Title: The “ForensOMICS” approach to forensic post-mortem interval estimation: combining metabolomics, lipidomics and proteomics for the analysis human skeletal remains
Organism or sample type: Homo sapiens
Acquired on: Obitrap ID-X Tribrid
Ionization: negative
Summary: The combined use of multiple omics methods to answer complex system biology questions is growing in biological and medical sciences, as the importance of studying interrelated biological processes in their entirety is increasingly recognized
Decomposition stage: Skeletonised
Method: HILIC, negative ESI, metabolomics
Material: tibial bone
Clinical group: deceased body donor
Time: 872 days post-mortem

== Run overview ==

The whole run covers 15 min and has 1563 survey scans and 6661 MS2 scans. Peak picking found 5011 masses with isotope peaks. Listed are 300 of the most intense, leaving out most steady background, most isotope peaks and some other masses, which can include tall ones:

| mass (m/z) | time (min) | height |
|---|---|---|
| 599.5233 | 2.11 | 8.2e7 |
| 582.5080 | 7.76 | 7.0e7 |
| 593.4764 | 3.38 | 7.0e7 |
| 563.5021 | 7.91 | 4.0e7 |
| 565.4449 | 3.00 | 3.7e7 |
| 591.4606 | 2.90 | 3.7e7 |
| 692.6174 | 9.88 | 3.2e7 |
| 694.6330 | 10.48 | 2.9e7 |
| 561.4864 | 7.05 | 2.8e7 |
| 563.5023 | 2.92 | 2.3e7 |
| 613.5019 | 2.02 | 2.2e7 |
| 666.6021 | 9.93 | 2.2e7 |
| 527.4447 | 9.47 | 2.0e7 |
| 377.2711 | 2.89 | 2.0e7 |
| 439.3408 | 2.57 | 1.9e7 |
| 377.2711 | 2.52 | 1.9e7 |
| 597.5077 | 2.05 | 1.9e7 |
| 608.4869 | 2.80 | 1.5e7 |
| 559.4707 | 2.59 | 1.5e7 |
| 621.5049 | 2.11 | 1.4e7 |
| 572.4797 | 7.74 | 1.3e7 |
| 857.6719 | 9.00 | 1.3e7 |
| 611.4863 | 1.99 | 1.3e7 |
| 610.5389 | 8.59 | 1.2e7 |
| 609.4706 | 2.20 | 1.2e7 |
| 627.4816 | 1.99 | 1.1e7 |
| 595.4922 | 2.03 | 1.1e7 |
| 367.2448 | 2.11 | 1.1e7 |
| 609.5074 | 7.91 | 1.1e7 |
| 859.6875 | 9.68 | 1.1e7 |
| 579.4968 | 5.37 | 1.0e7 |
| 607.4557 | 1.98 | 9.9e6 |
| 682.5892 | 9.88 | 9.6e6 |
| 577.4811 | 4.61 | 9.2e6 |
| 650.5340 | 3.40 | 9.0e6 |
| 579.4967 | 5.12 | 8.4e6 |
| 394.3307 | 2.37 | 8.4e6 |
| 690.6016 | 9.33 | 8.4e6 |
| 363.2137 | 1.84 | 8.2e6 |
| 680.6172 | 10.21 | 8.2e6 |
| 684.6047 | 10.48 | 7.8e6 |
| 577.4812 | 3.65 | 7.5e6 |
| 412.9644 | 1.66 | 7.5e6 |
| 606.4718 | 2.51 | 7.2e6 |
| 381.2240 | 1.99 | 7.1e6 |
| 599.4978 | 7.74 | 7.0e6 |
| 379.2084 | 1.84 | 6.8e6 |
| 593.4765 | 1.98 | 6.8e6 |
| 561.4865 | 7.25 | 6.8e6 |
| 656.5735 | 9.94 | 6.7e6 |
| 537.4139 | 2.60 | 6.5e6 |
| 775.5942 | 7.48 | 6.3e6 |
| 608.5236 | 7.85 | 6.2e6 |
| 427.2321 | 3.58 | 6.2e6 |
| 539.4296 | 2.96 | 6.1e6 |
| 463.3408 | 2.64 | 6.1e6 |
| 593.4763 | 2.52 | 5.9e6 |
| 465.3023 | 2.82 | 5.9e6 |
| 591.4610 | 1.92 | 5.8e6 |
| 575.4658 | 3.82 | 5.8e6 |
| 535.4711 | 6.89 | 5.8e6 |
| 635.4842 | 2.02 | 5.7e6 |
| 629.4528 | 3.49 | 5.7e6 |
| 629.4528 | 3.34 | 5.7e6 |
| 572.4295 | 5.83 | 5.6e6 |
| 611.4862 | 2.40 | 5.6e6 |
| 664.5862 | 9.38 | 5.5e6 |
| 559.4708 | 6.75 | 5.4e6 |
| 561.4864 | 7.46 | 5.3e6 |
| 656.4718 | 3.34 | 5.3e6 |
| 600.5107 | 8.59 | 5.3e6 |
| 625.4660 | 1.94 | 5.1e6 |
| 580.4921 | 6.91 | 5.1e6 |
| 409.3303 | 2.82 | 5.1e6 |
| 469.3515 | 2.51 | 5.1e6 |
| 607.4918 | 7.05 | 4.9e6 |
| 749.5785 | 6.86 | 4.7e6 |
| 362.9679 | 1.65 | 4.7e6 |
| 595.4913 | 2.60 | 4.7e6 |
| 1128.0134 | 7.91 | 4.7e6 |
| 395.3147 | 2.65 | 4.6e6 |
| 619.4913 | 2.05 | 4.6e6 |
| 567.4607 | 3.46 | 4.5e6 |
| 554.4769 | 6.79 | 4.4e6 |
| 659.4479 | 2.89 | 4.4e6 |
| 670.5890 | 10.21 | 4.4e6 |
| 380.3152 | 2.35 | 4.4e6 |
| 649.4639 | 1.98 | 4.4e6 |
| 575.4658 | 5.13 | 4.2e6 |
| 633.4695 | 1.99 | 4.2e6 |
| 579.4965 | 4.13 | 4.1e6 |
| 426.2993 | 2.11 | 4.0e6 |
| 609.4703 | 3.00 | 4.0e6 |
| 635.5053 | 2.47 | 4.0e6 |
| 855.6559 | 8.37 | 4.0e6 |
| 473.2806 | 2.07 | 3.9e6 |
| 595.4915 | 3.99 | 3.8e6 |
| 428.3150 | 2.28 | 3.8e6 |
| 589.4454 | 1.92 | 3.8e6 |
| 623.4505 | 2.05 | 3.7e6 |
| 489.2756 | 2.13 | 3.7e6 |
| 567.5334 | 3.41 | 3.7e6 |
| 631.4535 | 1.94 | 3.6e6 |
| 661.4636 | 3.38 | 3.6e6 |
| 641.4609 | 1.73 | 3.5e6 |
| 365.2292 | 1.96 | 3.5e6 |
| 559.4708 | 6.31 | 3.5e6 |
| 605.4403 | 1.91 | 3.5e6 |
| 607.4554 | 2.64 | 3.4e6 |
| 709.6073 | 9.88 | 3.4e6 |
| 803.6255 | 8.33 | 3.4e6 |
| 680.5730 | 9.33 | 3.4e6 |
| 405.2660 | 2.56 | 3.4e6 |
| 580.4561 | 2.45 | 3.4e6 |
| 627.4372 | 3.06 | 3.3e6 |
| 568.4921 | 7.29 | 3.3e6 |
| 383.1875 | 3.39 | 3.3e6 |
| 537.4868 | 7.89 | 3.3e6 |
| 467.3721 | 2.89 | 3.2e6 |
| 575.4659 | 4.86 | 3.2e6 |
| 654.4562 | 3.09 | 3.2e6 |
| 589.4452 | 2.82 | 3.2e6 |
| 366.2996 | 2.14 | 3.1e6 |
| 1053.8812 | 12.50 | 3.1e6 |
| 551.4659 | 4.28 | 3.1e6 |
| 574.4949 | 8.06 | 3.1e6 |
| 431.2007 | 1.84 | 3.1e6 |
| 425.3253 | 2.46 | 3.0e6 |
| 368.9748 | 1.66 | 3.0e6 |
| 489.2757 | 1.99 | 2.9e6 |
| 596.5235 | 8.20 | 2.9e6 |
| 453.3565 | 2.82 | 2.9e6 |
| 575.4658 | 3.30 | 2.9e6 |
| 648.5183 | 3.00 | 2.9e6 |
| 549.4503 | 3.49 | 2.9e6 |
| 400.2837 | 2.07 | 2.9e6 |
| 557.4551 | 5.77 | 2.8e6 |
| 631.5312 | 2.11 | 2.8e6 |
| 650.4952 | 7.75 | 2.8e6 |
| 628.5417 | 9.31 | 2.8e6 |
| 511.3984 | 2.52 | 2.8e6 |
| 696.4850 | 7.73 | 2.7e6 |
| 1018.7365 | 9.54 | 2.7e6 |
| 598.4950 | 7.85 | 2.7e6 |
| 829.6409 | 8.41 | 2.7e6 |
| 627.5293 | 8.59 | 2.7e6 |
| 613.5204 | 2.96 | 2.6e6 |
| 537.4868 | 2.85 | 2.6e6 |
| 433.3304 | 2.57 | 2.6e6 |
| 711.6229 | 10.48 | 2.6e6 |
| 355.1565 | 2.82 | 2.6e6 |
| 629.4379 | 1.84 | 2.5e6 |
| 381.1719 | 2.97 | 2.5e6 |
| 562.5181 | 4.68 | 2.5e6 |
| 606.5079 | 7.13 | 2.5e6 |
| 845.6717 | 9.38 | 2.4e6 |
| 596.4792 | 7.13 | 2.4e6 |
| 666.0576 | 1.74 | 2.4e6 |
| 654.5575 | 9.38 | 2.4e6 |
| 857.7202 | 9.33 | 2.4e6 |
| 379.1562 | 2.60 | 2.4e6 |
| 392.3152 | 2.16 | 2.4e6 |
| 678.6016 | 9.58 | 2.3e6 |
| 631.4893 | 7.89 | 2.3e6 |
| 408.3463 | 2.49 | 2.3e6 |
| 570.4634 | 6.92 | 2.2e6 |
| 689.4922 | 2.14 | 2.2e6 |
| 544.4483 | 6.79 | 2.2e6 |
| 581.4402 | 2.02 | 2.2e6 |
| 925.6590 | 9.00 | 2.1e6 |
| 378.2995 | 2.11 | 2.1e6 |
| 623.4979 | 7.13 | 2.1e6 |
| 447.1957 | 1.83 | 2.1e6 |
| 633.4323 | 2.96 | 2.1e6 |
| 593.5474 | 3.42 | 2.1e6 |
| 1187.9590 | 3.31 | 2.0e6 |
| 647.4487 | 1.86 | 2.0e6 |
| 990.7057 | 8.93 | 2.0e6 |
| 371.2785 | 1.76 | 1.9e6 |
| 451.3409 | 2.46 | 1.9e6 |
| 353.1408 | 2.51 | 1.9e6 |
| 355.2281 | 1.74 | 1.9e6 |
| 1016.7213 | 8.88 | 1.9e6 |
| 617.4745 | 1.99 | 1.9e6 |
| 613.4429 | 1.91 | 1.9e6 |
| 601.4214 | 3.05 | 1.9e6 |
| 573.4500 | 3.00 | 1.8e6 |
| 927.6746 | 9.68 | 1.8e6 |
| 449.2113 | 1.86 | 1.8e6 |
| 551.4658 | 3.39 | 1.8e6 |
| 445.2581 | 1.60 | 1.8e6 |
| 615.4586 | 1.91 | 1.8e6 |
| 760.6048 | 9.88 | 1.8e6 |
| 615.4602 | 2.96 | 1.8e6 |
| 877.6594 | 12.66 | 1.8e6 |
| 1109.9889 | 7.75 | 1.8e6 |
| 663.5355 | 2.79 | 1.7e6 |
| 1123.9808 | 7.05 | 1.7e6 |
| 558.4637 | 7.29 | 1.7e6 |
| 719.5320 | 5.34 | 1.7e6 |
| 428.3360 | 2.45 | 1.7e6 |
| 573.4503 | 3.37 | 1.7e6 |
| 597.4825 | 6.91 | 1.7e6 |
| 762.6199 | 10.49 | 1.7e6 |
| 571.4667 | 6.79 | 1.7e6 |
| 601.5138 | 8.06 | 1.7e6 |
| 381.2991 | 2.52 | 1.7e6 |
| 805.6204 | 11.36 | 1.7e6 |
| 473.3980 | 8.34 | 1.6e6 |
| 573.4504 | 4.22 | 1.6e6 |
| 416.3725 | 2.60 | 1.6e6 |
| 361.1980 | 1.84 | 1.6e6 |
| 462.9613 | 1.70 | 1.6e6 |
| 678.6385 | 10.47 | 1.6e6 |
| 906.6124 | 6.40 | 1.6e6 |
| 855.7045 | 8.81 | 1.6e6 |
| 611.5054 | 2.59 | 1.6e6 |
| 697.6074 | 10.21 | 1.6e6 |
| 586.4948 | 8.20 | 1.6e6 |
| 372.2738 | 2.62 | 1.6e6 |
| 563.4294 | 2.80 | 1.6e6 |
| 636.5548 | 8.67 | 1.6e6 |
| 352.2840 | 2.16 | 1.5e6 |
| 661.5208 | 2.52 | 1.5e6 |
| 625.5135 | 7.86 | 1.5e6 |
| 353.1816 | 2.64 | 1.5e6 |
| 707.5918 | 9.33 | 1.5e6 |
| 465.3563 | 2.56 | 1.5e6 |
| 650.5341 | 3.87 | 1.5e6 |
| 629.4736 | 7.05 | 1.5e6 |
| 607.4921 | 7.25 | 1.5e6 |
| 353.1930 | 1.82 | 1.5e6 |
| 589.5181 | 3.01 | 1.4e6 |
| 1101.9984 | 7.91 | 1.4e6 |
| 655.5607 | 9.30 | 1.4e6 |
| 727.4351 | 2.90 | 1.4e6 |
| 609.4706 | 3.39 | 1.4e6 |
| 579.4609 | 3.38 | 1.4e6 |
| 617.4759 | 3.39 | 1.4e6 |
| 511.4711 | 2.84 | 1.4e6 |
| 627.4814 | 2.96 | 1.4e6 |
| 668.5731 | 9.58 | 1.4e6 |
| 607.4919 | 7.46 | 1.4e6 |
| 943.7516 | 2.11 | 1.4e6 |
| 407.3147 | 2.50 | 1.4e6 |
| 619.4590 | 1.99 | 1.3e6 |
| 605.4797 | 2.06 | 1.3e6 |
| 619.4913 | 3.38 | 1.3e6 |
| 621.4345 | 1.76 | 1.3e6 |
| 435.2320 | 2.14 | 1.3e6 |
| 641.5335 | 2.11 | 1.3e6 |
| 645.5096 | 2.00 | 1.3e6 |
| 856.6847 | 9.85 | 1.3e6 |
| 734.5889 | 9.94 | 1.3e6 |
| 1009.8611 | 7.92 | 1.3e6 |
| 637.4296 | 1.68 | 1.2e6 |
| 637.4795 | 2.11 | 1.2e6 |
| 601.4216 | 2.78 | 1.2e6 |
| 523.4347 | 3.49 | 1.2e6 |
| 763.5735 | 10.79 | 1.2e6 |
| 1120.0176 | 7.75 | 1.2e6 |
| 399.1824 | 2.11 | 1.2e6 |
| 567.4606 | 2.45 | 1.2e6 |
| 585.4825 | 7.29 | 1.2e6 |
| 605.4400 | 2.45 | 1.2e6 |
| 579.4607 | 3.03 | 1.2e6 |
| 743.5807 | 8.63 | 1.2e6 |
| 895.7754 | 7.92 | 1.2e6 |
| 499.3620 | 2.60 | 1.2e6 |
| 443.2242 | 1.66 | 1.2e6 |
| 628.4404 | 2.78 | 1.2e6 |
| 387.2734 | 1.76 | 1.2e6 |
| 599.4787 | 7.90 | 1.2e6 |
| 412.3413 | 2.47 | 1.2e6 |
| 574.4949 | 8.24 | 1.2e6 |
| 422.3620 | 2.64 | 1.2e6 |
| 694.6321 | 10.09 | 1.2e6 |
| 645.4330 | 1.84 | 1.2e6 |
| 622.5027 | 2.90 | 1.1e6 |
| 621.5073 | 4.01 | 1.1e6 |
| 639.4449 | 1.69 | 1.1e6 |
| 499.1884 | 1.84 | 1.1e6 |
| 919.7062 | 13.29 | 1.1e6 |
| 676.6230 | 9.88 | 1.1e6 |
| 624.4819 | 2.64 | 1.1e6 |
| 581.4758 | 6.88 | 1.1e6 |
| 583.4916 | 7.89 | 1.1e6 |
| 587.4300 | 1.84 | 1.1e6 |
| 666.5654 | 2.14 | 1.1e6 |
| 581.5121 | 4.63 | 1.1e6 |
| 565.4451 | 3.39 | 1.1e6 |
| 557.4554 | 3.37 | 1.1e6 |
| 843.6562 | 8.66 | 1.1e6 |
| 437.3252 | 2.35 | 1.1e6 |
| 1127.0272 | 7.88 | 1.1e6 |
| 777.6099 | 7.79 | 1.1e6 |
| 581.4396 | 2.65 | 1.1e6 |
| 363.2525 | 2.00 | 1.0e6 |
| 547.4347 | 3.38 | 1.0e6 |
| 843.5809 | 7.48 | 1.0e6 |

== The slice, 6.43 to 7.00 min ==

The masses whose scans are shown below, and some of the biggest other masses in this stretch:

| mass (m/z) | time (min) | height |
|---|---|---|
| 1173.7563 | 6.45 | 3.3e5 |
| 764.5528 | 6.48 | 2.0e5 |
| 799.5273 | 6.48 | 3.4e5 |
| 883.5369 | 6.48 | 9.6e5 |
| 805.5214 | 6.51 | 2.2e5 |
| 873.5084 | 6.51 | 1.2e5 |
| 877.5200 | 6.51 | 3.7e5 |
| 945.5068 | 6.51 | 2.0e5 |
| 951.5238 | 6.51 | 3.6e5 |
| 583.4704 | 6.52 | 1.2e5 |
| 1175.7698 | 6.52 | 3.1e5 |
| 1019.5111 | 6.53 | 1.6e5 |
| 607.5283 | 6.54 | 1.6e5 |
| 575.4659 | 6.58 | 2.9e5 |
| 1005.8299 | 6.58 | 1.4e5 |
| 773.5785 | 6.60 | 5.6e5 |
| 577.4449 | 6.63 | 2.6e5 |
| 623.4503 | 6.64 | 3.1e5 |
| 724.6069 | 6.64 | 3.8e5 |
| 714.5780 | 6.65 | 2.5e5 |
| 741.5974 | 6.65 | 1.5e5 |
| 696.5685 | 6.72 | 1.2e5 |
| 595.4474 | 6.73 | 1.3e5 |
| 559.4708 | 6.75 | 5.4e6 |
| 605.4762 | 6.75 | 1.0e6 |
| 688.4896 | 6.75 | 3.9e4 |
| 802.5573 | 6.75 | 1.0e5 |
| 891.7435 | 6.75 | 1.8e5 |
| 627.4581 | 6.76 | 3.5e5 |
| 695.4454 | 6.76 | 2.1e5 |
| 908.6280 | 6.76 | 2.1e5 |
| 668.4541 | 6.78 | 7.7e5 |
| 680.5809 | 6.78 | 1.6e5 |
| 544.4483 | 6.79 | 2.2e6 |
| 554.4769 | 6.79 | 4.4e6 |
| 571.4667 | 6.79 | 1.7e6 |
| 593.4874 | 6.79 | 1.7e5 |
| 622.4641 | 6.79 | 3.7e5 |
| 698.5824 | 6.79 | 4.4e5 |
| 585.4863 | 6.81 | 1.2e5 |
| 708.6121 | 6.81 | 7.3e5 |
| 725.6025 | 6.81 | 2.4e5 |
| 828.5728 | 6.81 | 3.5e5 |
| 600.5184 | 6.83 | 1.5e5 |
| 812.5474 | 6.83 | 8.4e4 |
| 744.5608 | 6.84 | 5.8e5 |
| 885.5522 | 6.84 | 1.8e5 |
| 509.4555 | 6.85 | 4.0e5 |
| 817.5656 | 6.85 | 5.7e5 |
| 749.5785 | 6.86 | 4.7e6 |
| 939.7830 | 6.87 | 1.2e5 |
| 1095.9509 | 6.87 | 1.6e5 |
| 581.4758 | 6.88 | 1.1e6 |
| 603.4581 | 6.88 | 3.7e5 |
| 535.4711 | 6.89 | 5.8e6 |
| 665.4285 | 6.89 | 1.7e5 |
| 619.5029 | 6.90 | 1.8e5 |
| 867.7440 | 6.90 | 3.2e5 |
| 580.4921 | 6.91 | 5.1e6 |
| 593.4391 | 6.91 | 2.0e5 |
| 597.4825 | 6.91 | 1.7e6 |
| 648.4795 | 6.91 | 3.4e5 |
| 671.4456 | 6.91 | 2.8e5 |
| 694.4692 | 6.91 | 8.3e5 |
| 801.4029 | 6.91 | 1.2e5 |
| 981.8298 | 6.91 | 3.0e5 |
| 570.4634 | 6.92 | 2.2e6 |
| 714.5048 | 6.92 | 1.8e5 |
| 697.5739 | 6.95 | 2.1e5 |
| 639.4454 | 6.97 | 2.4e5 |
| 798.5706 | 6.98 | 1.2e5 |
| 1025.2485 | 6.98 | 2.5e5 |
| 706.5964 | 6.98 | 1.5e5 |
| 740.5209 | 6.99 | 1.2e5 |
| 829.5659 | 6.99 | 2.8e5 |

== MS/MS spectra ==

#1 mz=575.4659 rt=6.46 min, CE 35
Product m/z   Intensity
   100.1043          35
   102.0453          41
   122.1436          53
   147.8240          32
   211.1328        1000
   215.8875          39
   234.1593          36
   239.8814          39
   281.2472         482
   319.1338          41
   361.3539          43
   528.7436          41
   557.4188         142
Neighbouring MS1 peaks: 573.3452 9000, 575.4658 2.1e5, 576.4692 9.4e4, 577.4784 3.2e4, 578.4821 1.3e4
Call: Ranked ion formulas (unconfirmed): C36H63O5- 0.57. If right, neutral C36H64O5, [M-H]-. If C36H63O5-: peaks explained: 281.2472 C18H33O2-, 211.1328 C12H19O3-. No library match.

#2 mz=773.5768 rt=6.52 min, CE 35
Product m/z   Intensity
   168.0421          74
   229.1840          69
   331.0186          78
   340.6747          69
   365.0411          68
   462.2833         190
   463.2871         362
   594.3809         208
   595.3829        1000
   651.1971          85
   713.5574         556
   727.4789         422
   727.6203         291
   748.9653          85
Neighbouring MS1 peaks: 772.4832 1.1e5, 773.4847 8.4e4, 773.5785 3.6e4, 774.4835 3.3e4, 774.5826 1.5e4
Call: Composition C42H82N2O8P-; not identified further. Some main peaks are unassigned, so the spectrum may be mixed. The spectrum may be mixed.

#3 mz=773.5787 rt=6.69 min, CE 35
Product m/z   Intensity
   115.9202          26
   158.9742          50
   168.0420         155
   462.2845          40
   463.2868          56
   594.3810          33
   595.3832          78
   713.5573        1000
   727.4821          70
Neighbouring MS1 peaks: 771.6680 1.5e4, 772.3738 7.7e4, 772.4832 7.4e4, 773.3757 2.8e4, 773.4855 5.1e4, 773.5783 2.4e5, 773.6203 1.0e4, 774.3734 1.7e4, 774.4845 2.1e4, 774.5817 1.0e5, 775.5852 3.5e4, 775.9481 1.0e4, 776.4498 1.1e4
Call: Fragments are those of a sphingomyelin. Mass fits SM 36:2;O2, C41H81N2O6P, as [M+HCOO]-. Sum composition; the individual chains are not resolved.
Annotated peaks:
  m/z 168.0420 C4H11NO4P-
  m/z 713.5573 C40H78N2O6P- (loss of C2H4O2)

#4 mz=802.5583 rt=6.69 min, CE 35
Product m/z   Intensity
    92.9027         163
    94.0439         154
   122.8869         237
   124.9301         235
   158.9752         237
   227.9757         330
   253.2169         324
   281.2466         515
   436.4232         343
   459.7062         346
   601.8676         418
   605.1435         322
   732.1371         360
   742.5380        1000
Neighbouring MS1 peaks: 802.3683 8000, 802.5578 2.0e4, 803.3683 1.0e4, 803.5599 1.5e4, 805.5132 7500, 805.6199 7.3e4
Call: The fragments point to phosphatidylcholine: PC 16:1_18:1, C42H80NO8P, [M+HCOO]-.
Annotated peaks:
  m/z 253.2169 C16H29O2-
  m/z 281.2466 C18H33O2-
  m/z 742.5380 C41H77NO8P- (loss of C2H4O2)

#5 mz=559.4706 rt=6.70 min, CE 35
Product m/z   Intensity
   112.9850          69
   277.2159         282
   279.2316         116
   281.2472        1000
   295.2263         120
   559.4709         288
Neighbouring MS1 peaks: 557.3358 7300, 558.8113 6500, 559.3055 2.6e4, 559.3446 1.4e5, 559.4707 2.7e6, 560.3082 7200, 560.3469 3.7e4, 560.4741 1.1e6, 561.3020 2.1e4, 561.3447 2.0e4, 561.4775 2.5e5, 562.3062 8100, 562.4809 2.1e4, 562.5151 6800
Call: Composition C36H63O4-; not identified further.
Annotated peaks:
  m/z 277.2159 C18H29O2-
  m/z 279.2316 C18H31O2-
  m/z 281.2472 C18H33O2-
  m/z 295.2263 C18H31O3-
  m/z 559.4709 precursor

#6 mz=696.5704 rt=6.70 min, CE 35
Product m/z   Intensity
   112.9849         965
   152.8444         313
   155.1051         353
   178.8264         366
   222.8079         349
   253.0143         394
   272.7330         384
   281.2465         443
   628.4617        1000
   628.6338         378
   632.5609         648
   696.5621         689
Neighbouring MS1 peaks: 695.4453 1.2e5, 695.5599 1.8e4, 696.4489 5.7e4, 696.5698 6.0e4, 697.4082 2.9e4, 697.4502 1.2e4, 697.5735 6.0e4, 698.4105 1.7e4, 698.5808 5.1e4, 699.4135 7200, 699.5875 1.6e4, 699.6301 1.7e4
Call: Reads as inorganic or metal-containing ion.

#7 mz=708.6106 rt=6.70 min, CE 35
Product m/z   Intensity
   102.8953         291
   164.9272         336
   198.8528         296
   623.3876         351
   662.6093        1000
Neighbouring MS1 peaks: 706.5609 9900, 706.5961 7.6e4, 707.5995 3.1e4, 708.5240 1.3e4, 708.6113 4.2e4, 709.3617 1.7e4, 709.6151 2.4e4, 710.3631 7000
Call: A weak lead: Cer 42:2;O3, C42H81NO4, [M+HCOO]-. Some main peaks are unassigned, so the spectrum may be mixed.

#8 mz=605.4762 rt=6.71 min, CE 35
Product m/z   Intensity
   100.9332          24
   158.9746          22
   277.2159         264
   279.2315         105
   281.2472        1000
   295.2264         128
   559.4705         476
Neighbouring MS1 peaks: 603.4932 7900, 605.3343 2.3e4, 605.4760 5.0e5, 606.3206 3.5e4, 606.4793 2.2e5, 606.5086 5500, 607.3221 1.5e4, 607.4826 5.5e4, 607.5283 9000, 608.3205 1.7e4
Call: Elutes with scan 5, and together they fit one molecule, C36H64O4, as [M-H]- there and [M+HCOO]- here. That would make the ion C37H65O6-.
Annotated peaks:
  m/z 277.2159 C18H29O2-
  m/z 279.2315 C18H31O2-
  m/z 281.2472 C18H33O2-
  m/z 295.2264 C18H31O3-
  m/z 559.4705 C36H63O4- (loss of CH2O2)

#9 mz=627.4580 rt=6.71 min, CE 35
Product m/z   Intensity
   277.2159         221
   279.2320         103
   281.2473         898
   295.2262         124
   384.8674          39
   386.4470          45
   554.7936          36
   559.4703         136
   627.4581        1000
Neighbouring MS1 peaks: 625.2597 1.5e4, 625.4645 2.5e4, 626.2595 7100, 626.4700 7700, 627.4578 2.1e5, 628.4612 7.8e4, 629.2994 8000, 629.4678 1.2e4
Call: Elutes with scan 5, and together they fit one molecule, C36H64O4, as [M-H]- there and [M-H+HCOONa]- here. So this ion is probably C37H64NaO6-.

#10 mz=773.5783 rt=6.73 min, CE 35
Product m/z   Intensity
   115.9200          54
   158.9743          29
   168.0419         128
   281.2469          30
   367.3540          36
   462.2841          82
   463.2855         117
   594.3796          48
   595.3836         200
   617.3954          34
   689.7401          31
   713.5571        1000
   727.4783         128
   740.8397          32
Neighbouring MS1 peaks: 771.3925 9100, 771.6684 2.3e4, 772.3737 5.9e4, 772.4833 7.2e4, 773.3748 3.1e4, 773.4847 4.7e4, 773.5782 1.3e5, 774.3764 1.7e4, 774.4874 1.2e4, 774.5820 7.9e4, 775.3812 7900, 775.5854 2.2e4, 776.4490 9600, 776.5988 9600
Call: SM 36:2;O2, C41H81N2O6P, [M+HCOO]-; sphingomyelin by its class-specific fragments.
Annotated peaks:
  m/z 168.0419 C4H11NO4P-
  m/z 463.2855 C23H44O7P-
  m/z 713.5571 C40H78N2O6P- (loss of C2H4O2)

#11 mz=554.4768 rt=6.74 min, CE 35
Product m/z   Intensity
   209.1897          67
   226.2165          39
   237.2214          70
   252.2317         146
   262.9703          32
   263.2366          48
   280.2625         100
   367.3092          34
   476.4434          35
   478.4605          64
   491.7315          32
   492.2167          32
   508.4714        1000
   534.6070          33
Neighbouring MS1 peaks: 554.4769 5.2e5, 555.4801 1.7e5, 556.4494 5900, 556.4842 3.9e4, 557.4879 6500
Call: Composition C33H64NO5-; not identified further.
Annotated peaks:
  m/z 209.1897 C14H25O-
  m/z 237.2214 C16H29O-
  m/z 252.2317 C16H30NO-
  m/z 263.2366 C18H31O-
  m/z 280.2625 C18H34NO-
  m/z 478.4605 C31H60NO2- (loss of C2H4O3)
  m/z 508.4714 C32H62NO3- (loss of CH2O2)

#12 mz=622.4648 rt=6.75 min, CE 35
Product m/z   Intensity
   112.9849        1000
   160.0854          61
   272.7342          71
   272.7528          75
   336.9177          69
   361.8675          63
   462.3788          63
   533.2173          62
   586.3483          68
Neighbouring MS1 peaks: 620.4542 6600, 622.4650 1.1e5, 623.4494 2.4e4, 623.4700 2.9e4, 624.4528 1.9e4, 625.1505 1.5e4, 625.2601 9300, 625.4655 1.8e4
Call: Appears at about the same time as scan 5, and the two masses fit one molecule, C36H64O4, as [M-H]- there and [M+NO3]- here. From this scan alone: Best ion formula, uncertain: C34H65NNaO7-. This ion alone may not settle the call.
Annotated peaks:
  m/z 112.9849 C2H2NaO4-
  m/z 462.3788 C25H52NO6-

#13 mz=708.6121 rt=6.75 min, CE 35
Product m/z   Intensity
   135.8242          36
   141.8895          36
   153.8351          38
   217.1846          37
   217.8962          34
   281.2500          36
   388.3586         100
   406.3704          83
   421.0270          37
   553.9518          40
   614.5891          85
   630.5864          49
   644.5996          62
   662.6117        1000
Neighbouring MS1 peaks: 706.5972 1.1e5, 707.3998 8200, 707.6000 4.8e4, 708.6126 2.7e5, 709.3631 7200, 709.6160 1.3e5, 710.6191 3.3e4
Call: Ion C43H82NO6-, likely [M+HCOO]- of C42H81NO4; structure open.
Annotated peaks:
  m/z 388.3586 C26H46NO-
  m/z 406.3704 C26H48NO2-
  m/z 614.5891 C41H76NO2- (loss of C2H6O4)
  m/z 630.5864 C41H76NO3- (loss of C2H6O3)
  m/z 644.5996 C42H78NO3- (loss of CH2O2 + H2O)
  m/z 662.6117 C42H80NO4- (loss of CH2O2)

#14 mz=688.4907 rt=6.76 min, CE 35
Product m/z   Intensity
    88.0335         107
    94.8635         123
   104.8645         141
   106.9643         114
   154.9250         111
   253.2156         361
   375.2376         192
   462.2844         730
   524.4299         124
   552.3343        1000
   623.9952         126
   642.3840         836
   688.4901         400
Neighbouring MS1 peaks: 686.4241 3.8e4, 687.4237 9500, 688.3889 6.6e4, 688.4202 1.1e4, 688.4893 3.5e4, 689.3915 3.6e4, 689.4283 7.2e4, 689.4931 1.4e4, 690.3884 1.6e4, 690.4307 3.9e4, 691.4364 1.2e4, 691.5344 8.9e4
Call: Composition C37H71NO8P-; not identified further. This scan alone may not settle the call. Some main peaks are unassigned, so the spectrum may be mixed. The spectrum may be mixed.

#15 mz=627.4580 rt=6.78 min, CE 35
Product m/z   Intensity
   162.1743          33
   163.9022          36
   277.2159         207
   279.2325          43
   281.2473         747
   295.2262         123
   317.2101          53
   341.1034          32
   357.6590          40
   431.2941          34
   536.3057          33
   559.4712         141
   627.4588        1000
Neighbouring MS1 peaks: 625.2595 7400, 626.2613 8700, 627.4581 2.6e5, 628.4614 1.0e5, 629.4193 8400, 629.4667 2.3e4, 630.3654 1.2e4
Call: Elutes with scan 5, and the two masses fit one molecule, C36H64O4, as [M-H]- there and [M-H+HCOONa]- here. So this ion is probably C37H64NaO6-.
Annotated peaks:
  m/z 279.2325 C18H31O2-
  m/z 627.4588 precursor

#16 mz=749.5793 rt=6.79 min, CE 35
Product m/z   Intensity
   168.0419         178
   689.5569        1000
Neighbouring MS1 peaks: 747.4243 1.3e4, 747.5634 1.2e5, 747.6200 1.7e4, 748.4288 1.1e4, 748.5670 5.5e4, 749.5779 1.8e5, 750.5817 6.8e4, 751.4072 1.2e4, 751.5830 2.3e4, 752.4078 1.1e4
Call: Fragments are those of a sphingomyelin. Mass fits SM 34:0;O2, C39H81N2O6P, as [M+HCOO]-.
Annotated peaks:
  m/z 168.0419 C4H11NO4P-
  m/z 689.5569 C38H78N2O6P- (loss of C2H4O2)

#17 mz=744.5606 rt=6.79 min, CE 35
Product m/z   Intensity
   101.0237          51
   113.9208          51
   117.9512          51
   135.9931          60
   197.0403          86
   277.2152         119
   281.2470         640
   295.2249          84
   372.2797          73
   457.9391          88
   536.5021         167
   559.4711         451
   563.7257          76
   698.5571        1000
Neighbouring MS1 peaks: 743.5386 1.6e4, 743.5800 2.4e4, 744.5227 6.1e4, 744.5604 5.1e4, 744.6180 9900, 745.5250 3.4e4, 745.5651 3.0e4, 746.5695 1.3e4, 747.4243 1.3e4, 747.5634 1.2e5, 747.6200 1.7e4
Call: Composition C41H78NO10-; not identified further. Class: Sphingolipids. This scan alone may not settle the call. The spectrum may be mixed.
Annotated peaks:
  m/z 101.0237 C4H5O3-
  m/z 277.2152 C18H29O2-
  m/z 281.2470 C18H33O2-
  m/z 295.2249 C18H31O3-
  m/z 536.5021 C34H66NO3-
  m/z 698.5571 C40H76NO8- (loss of CH2O2)

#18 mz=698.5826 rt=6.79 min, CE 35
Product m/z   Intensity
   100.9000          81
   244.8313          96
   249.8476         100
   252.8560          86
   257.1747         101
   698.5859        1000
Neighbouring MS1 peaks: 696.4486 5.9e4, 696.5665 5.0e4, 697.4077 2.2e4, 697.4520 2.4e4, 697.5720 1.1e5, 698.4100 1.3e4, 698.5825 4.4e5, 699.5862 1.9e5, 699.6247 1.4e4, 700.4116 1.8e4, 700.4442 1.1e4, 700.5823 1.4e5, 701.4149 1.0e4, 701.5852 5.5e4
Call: Comes out with scan 7, and the two masses fit one molecule, C42H81NO4, as [M+HCOO]- there and [M+Cl]- here. Without that clue: Reads as inorganic or metal-containing ion.

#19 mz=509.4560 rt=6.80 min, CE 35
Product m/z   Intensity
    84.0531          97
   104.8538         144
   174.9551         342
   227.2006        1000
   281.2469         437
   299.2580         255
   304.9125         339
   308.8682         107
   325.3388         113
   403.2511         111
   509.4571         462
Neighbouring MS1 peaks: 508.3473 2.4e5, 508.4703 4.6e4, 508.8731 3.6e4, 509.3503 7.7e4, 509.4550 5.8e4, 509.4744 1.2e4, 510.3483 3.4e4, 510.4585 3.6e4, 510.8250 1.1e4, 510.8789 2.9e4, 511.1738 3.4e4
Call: Composition C32H61O4-; not identified further. Class: Fatty Acyls.
Annotated peaks:
  m/z 227.2006 C14H27O2-
  m/z 281.2469 C18H33O2-
  m/z 299.2580 C18H35O3-
  m/z 509.4571 precursor

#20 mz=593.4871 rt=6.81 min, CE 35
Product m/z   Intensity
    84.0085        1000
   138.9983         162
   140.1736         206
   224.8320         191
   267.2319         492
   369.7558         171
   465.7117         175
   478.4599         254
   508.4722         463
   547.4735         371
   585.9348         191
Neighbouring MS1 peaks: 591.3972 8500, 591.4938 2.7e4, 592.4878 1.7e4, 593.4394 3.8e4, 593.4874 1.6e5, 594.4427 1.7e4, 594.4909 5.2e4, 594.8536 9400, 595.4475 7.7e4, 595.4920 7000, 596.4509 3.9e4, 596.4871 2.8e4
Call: Best ion formula, uncertain: C35H65N2O5-.
Candidates for C34H64N2O3 [M+HCOO]-, with the chance of each:
  CCCCCCCCCCCCC(O)C1CCC(C(O)CCCCCCCCCCCCc2ccnn2C)O1, p=0.39
  something else, p=0.61
Annotated peaks:
  m/z 84.0085 C3H2NO2-
  m/z 267.2319 C17H31O2-
  m/z 478.4599 C31H60NO2-
  m/z 508.4722 C32H62NO3- (loss of C3H3NO2)

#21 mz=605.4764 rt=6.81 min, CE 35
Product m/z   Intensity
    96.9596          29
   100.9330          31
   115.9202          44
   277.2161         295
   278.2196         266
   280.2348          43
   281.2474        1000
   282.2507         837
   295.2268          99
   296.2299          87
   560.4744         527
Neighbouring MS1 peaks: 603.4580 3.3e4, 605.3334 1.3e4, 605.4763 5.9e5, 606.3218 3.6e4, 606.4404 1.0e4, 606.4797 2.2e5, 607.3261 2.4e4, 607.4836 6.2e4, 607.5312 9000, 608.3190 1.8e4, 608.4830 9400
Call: Elutes with scan 5, and the two masses fit one molecule, C36H64O4, as [M-H]- there and [M+HCOO]- here. The ion is then C37H65O6-.
Annotated peaks:
  m/z 277.2161 C18H29O2-
  m/z 281.2474 C18H33O2-
  m/z 295.2268 C18H31O3-

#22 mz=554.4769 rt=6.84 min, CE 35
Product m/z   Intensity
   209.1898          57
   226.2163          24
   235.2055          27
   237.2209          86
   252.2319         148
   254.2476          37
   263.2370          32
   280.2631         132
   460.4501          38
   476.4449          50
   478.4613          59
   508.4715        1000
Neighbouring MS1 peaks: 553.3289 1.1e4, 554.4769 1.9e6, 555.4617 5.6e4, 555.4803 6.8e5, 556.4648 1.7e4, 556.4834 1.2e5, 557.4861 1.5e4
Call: Composition C33H64NO5-; not identified further. Class: Sphingolipids.
Annotated peaks:
  m/z 209.1898 C14H25O-
  m/z 237.2209 C16H29O-
  m/z 252.2319 C16H30NO-
  m/z 280.2631 C18H34NO-
  m/z 476.4449 C31H58NO2- (loss of C2H6O3)
  m/z 478.4613 C31H60NO2- (loss of C2H4O3)
  m/z 508.4715 C32H62NO3- (loss of CH2O2)

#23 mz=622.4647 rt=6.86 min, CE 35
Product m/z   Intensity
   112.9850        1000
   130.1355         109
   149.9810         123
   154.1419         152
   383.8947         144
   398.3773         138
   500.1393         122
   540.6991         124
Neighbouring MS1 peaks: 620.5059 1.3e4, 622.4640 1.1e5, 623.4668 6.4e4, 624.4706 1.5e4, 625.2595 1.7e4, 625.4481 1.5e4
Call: Appears at about the same time as scan 5, and together they fit one molecule, C36H64O4, as [M-H]- there and [M+NO3]- here. Without that clue: Best ion formula, uncertain: C34H65NNaO7-. This ion alone may not settle the call.
Annotated peaks:
  m/z 112.9850 C2H2NaO4-
  m/z 398.3773 C26H49NNa-

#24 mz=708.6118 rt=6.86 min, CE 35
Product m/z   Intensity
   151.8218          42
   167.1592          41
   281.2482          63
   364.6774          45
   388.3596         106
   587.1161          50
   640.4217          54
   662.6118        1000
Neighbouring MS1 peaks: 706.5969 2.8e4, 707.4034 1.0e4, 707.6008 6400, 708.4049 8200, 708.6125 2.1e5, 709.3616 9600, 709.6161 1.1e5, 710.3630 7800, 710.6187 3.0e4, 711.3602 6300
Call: A weak lead: Cer 42:2;O3, C42H81NO4, [M+HCOO]-.
Annotated peaks:
  m/z 281.2482 C18H33O2-
  m/z 388.3596 C26H46NO-
  m/z 662.6118 C42H80NO4- (loss of CH2O2)

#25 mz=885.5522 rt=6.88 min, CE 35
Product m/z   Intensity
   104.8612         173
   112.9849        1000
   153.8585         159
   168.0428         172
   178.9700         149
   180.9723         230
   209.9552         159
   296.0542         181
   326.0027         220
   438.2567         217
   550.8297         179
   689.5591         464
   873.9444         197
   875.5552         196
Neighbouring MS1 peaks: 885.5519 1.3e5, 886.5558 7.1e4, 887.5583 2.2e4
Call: Best ion formula, uncertain: C47H82O13P-. This scan alone may not settle the call. Some main peaks are unassigned, so the spectrum may be mixed.

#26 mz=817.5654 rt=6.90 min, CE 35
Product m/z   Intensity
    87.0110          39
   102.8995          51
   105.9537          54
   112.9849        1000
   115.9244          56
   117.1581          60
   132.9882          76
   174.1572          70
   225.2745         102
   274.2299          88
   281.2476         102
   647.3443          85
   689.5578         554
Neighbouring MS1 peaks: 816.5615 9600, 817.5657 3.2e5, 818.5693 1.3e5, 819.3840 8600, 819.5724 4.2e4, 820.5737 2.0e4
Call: Comes out with scan 16, and together they fit one molecule, C39H81N2O6P, as [M+HCOO]- there and [M+HCOO+HCOONa]- here. So this ion is probably C41H83N2NaO10P-.
Annotated peaks:
  m/z 112.9849 C2H2NaO4-
  m/z 132.9882 C2HN2O5-

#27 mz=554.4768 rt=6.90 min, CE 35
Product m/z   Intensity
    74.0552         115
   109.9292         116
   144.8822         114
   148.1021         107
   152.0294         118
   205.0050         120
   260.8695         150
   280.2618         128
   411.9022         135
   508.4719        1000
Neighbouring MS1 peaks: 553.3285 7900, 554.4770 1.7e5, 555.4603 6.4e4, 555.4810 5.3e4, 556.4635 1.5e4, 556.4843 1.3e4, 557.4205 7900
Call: Best ion formula, uncertain: C33H64NO5-.
Annotated peaks:
  m/z 280.2618 C18H34NO-
  m/z 508.4719 C32H62NO3- (loss of CH2O2)

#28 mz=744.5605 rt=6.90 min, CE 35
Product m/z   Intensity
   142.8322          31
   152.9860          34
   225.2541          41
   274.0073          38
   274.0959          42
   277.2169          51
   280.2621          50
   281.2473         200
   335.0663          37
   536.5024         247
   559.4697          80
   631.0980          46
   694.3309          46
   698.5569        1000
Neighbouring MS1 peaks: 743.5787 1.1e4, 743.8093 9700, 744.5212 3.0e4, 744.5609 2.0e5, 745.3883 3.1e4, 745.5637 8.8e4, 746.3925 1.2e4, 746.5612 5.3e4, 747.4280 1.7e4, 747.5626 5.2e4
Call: Composition C41H78NO10-; not identified further.
Annotated peaks:
  m/z 277.2169 C18H29O2-
  m/z 280.2621 C18H34NO-
  m/z 281.2473 C18H33O2-
  m/z 536.5024 C34H66NO3-
  m/z 698.5569 C40H76NO8- (loss of CH2O2)

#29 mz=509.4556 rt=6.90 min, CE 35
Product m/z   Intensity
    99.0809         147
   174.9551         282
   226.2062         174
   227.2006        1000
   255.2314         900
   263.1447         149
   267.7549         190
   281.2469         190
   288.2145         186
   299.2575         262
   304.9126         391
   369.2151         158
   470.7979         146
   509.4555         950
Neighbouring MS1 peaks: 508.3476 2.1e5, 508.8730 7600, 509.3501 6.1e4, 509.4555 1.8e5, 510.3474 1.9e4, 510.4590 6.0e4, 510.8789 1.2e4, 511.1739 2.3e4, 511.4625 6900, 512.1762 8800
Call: Ion C32H61O4-, likely [M-H]- of C32H62O4; structure open. Class: Fatty Acyls. This scan alone may not settle the call.
Candidates for C32H62O4 [M-H]-, with the chance of each:
  7-tetradecanoyloxyoctadecanoic acid, CCCCCCCCCCCCCC(=O)OC(CCCCCCCCCCC)CCCCCC(=O)O, p=0.04
  8-tetradecanoyloxyoctadecanoic acid, CCCCCCCCCCCCCC(=O)OC(CCCCCCCCCC)CCCCCCC(=O)O, p=0.03
  11-tetradecanoyloxyoctadecanoic acid, CCCCCCCCCCCCCC(=O)OC(CCCCCCC)CCCCCCCCCC(=O)O, p=0.03
  something else, p=0.90
Annotated peaks:
  m/z 99.0809 C6H11O-
  m/z 227.2006 C14H27O2-
  m/z 255.2314 C16H31O2-
  m/z 281.2469 C18H33O2-
  m/z 299.2575 C18H35O3-
  m/z 509.4555 precursor

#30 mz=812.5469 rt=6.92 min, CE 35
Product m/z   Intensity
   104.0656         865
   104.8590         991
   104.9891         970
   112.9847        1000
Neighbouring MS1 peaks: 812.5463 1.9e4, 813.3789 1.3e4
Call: Best ion formula, uncertain: C42H79NNaO12-. This ion alone may not settle the call. Some main peaks are unassigned, so the spectrum may be mixed.

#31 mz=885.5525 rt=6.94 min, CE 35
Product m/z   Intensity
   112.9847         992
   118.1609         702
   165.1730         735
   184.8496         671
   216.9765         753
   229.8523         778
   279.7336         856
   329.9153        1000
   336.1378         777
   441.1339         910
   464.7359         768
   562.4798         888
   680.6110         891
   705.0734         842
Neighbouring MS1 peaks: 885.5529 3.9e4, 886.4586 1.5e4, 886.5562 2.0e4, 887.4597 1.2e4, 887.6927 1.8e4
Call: Best ion formula, uncertain: C47H82O13P-. This scan alone may not settle the call. Some main peaks are unassigned, so the spectrum may be mixed.

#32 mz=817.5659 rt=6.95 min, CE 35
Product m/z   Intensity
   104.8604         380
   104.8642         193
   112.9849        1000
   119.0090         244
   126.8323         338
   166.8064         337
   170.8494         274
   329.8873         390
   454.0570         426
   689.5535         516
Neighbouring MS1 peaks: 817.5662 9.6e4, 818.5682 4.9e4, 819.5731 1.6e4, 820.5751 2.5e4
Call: Appears at about the same time as scan 16, and the two masses fit one molecule, C39H81N2O6P, as [M+HCOO]- there and [M+HCOO+HCOONa]- here. That would make the ion C41H83N2NaO10P-.

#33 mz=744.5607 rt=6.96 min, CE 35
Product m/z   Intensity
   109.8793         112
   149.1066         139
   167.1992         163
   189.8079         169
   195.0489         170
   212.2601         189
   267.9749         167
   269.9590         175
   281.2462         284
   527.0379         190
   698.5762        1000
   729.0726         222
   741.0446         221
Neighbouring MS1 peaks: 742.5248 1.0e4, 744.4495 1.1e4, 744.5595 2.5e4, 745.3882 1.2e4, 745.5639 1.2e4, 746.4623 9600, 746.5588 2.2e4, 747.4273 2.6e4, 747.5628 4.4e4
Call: Composition C41H78NO10-; not identified further. This scan alone may not settle the call.

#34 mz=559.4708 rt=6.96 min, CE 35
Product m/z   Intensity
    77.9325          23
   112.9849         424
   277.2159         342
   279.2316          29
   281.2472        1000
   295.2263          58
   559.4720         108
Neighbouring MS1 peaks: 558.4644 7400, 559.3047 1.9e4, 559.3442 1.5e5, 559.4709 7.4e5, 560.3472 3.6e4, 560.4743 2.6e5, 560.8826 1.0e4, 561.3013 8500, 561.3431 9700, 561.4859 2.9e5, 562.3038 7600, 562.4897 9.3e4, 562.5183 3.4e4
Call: Composition C36H63O4-; not identified further.
Annotated peaks:
  m/z 277.2159 C18H29O2-
  m/z 281.2472 C18H33O2-
  m/z 295.2263 C18H31O3-
  m/z 559.4720 precursor

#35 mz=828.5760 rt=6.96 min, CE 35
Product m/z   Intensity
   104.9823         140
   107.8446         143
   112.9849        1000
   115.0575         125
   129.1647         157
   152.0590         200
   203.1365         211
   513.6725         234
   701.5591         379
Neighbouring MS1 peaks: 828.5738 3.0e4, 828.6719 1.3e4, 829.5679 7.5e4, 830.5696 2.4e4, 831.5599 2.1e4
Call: Best ion formula, uncertain: C45H83NO10P-. Some main peaks are unassigned, so the spectrum may be mixed.

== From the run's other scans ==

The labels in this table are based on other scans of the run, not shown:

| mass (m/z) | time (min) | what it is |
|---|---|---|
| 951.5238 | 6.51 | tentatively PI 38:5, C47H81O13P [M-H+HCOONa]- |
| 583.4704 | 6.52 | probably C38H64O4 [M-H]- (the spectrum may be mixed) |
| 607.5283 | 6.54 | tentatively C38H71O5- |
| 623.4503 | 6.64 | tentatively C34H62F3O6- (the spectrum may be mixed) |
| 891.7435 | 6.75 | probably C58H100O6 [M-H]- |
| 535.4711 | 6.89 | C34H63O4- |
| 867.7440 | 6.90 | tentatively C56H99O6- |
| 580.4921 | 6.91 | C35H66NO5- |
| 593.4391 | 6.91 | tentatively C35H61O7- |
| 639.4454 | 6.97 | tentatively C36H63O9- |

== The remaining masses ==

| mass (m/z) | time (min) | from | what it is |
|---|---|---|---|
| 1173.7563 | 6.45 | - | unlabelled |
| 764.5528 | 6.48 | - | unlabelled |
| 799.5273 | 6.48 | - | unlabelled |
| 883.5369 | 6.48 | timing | probably [M-H]- of the molecule that gives 951.5238 (tentatively PI 38:5) |
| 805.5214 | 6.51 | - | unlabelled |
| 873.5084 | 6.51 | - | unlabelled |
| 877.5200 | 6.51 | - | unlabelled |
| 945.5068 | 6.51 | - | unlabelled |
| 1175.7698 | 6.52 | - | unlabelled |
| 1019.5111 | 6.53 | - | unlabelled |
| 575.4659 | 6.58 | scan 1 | unlabelled |
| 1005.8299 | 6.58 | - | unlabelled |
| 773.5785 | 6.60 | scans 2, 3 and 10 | SM 36:2;O2, C41H81N2O6P [M+HCOO]- |
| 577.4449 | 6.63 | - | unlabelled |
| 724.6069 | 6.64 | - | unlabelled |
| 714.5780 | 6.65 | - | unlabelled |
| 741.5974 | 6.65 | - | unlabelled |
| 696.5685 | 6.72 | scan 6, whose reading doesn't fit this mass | unlabelled |
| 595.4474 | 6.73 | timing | probably [M+Cl]- of the molecule that gives 559.4708 (C36H64O4) |
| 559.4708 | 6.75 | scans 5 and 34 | C36H63O4-, which with 605.4762, 595.4474 and 627.4581 fits [M-H]- of C36H64O4 |
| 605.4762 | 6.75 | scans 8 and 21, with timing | probably [M+HCOO]- of the molecule that gives 559.4708 (C36H64O4) |
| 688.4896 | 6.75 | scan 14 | probably C37H71NO8P- (the spectrum may be mixed) |
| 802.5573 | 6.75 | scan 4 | PC 16:1_18:1, C42H80NO8P [M+HCOO]- |
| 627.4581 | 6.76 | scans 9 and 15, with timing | probably [M-H+HCOONa]- of the molecule that gives 559.4708 (C36H64O4) |
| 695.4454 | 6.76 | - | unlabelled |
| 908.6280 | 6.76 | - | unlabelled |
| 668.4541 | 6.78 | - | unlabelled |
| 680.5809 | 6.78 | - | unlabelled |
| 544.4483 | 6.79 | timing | probably [M+Cl]- of the molecule that gives 554.4769 (C32H63NO3) |
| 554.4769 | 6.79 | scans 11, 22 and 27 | C33H64NO5-, which with 544.4483 and 571.4667 fits [M+HCOO]- of C32H63NO3 |
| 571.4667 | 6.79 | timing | probably [M+NO3]- of the molecule that gives 554.4769 (C32H63NO3) |
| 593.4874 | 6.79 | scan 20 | tentatively C35H65N2O5- |
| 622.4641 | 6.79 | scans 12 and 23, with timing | tentatively C34H65NNaO7-, though it may just be [M+NO3]- of the molecule that gives 559.4708 (C36H64O4) |
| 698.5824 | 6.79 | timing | probably [M+Cl]- of the molecule that gives 708.6121 (tentatively Cer 42:2;O3) |
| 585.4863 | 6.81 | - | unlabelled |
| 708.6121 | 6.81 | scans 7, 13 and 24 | tentatively Cer 42:2;O3, C42H81NO4 [M+HCOO]- (the spectrum may be mixed) |
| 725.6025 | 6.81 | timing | probably [M+NO3]- of the molecule that gives 708.6121 (tentatively Cer 42:2;O3) |
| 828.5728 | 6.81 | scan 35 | tentatively C45H83NO10P- (the spectrum may be mixed) |
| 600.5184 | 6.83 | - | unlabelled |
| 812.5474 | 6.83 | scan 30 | tentatively C42H79NNaO12- (the spectrum may be mixed) |
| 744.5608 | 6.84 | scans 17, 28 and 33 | probably C41H78NO10- (the spectrum may be mixed) |
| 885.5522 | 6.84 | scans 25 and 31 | tentatively C47H82O13P- (the spectrum may be mixed) |
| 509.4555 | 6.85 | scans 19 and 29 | probably C32H62O4 [M-H]- |
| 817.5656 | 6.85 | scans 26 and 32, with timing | probably [M+HCOO+HCOONa]- of the molecule that gives 749.5785 (SM 34:0;O2) |
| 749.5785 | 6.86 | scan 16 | SM 34:0;O2, C39H81N2O6P [M+HCOO]- |
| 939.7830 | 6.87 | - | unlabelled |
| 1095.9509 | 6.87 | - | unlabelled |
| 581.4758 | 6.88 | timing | probably [M+HCOO]- of the molecule that gives 535.4711 (C34H64O4) |
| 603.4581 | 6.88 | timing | probably [M-H+HCOONa]- of the molecule that gives 535.4711 (C34H64O4) |
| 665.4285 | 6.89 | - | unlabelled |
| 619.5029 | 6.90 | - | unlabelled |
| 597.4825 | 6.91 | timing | probably [M+NO3]- of the molecule that gives 580.4921 (C34H65NO3) |
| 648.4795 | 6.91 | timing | probably [M+HCOO+HCOONa]- of the molecule that gives 580.4921 (C34H65NO3) |
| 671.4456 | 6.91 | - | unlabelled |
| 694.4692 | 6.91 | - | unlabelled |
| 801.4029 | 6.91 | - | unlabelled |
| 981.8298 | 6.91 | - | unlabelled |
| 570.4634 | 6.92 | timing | probably [M+Cl]- of the molecule that gives 580.4921 (C34H65NO3) |
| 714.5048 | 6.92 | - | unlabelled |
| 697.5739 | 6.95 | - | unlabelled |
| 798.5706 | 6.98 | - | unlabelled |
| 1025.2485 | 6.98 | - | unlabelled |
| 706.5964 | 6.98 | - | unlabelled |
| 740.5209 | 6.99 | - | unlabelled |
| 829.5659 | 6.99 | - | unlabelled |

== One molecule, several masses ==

- At 6.51 min, 2 masses probably come from one molecule, tentatively PI 38:5 (C47H81O13P): 951.5238 [M-H+HCOONa]- and 883.5369 [M-H]-.
- At 6.75 min, 4 masses probably come from one molecule, C36H64O4: 559.4708 [M-H]-, 605.4762 [M+HCOO]-, 595.4474 [M+Cl]- and 627.4581 [M-H+HCOONa]-.
- At 6.79 min, 3 masses probably come from one molecule, C32H63NO3: 554.4769 [M+HCOO]-, 544.4483 [M+Cl]- and 571.4667 [M+NO3]-.
- At 6.81 min, 3 masses probably come from one molecule, tentatively Cer 42:2;O3 (C42H81NO4): 708.6121 [M+HCOO]-, 698.5824 [M+Cl]- and 725.6025 [M+NO3]-.
- At 6.86 min, 2 masses probably come from one molecule, SM 34:0;O2 (C39H81N2O6P): 749.5785 [M+HCOO]- and 817.5656 [M+HCOO+HCOONa]-.
- At 6.89 min, 3 masses probably come from one molecule, C34H64O4: 535.4711 [M-H]-, 581.4758 [M+HCOO]- and 603.4581 [M-H+HCOONa]-.
- At 6.91 min, 4 masses probably come from one molecule, C34H65NO3: 580.4921 [M+HCOO]-, 570.4634 [M+Cl]-, 597.4825 [M+NO3]- and 648.4795 [M+HCOO+HCOONa]-.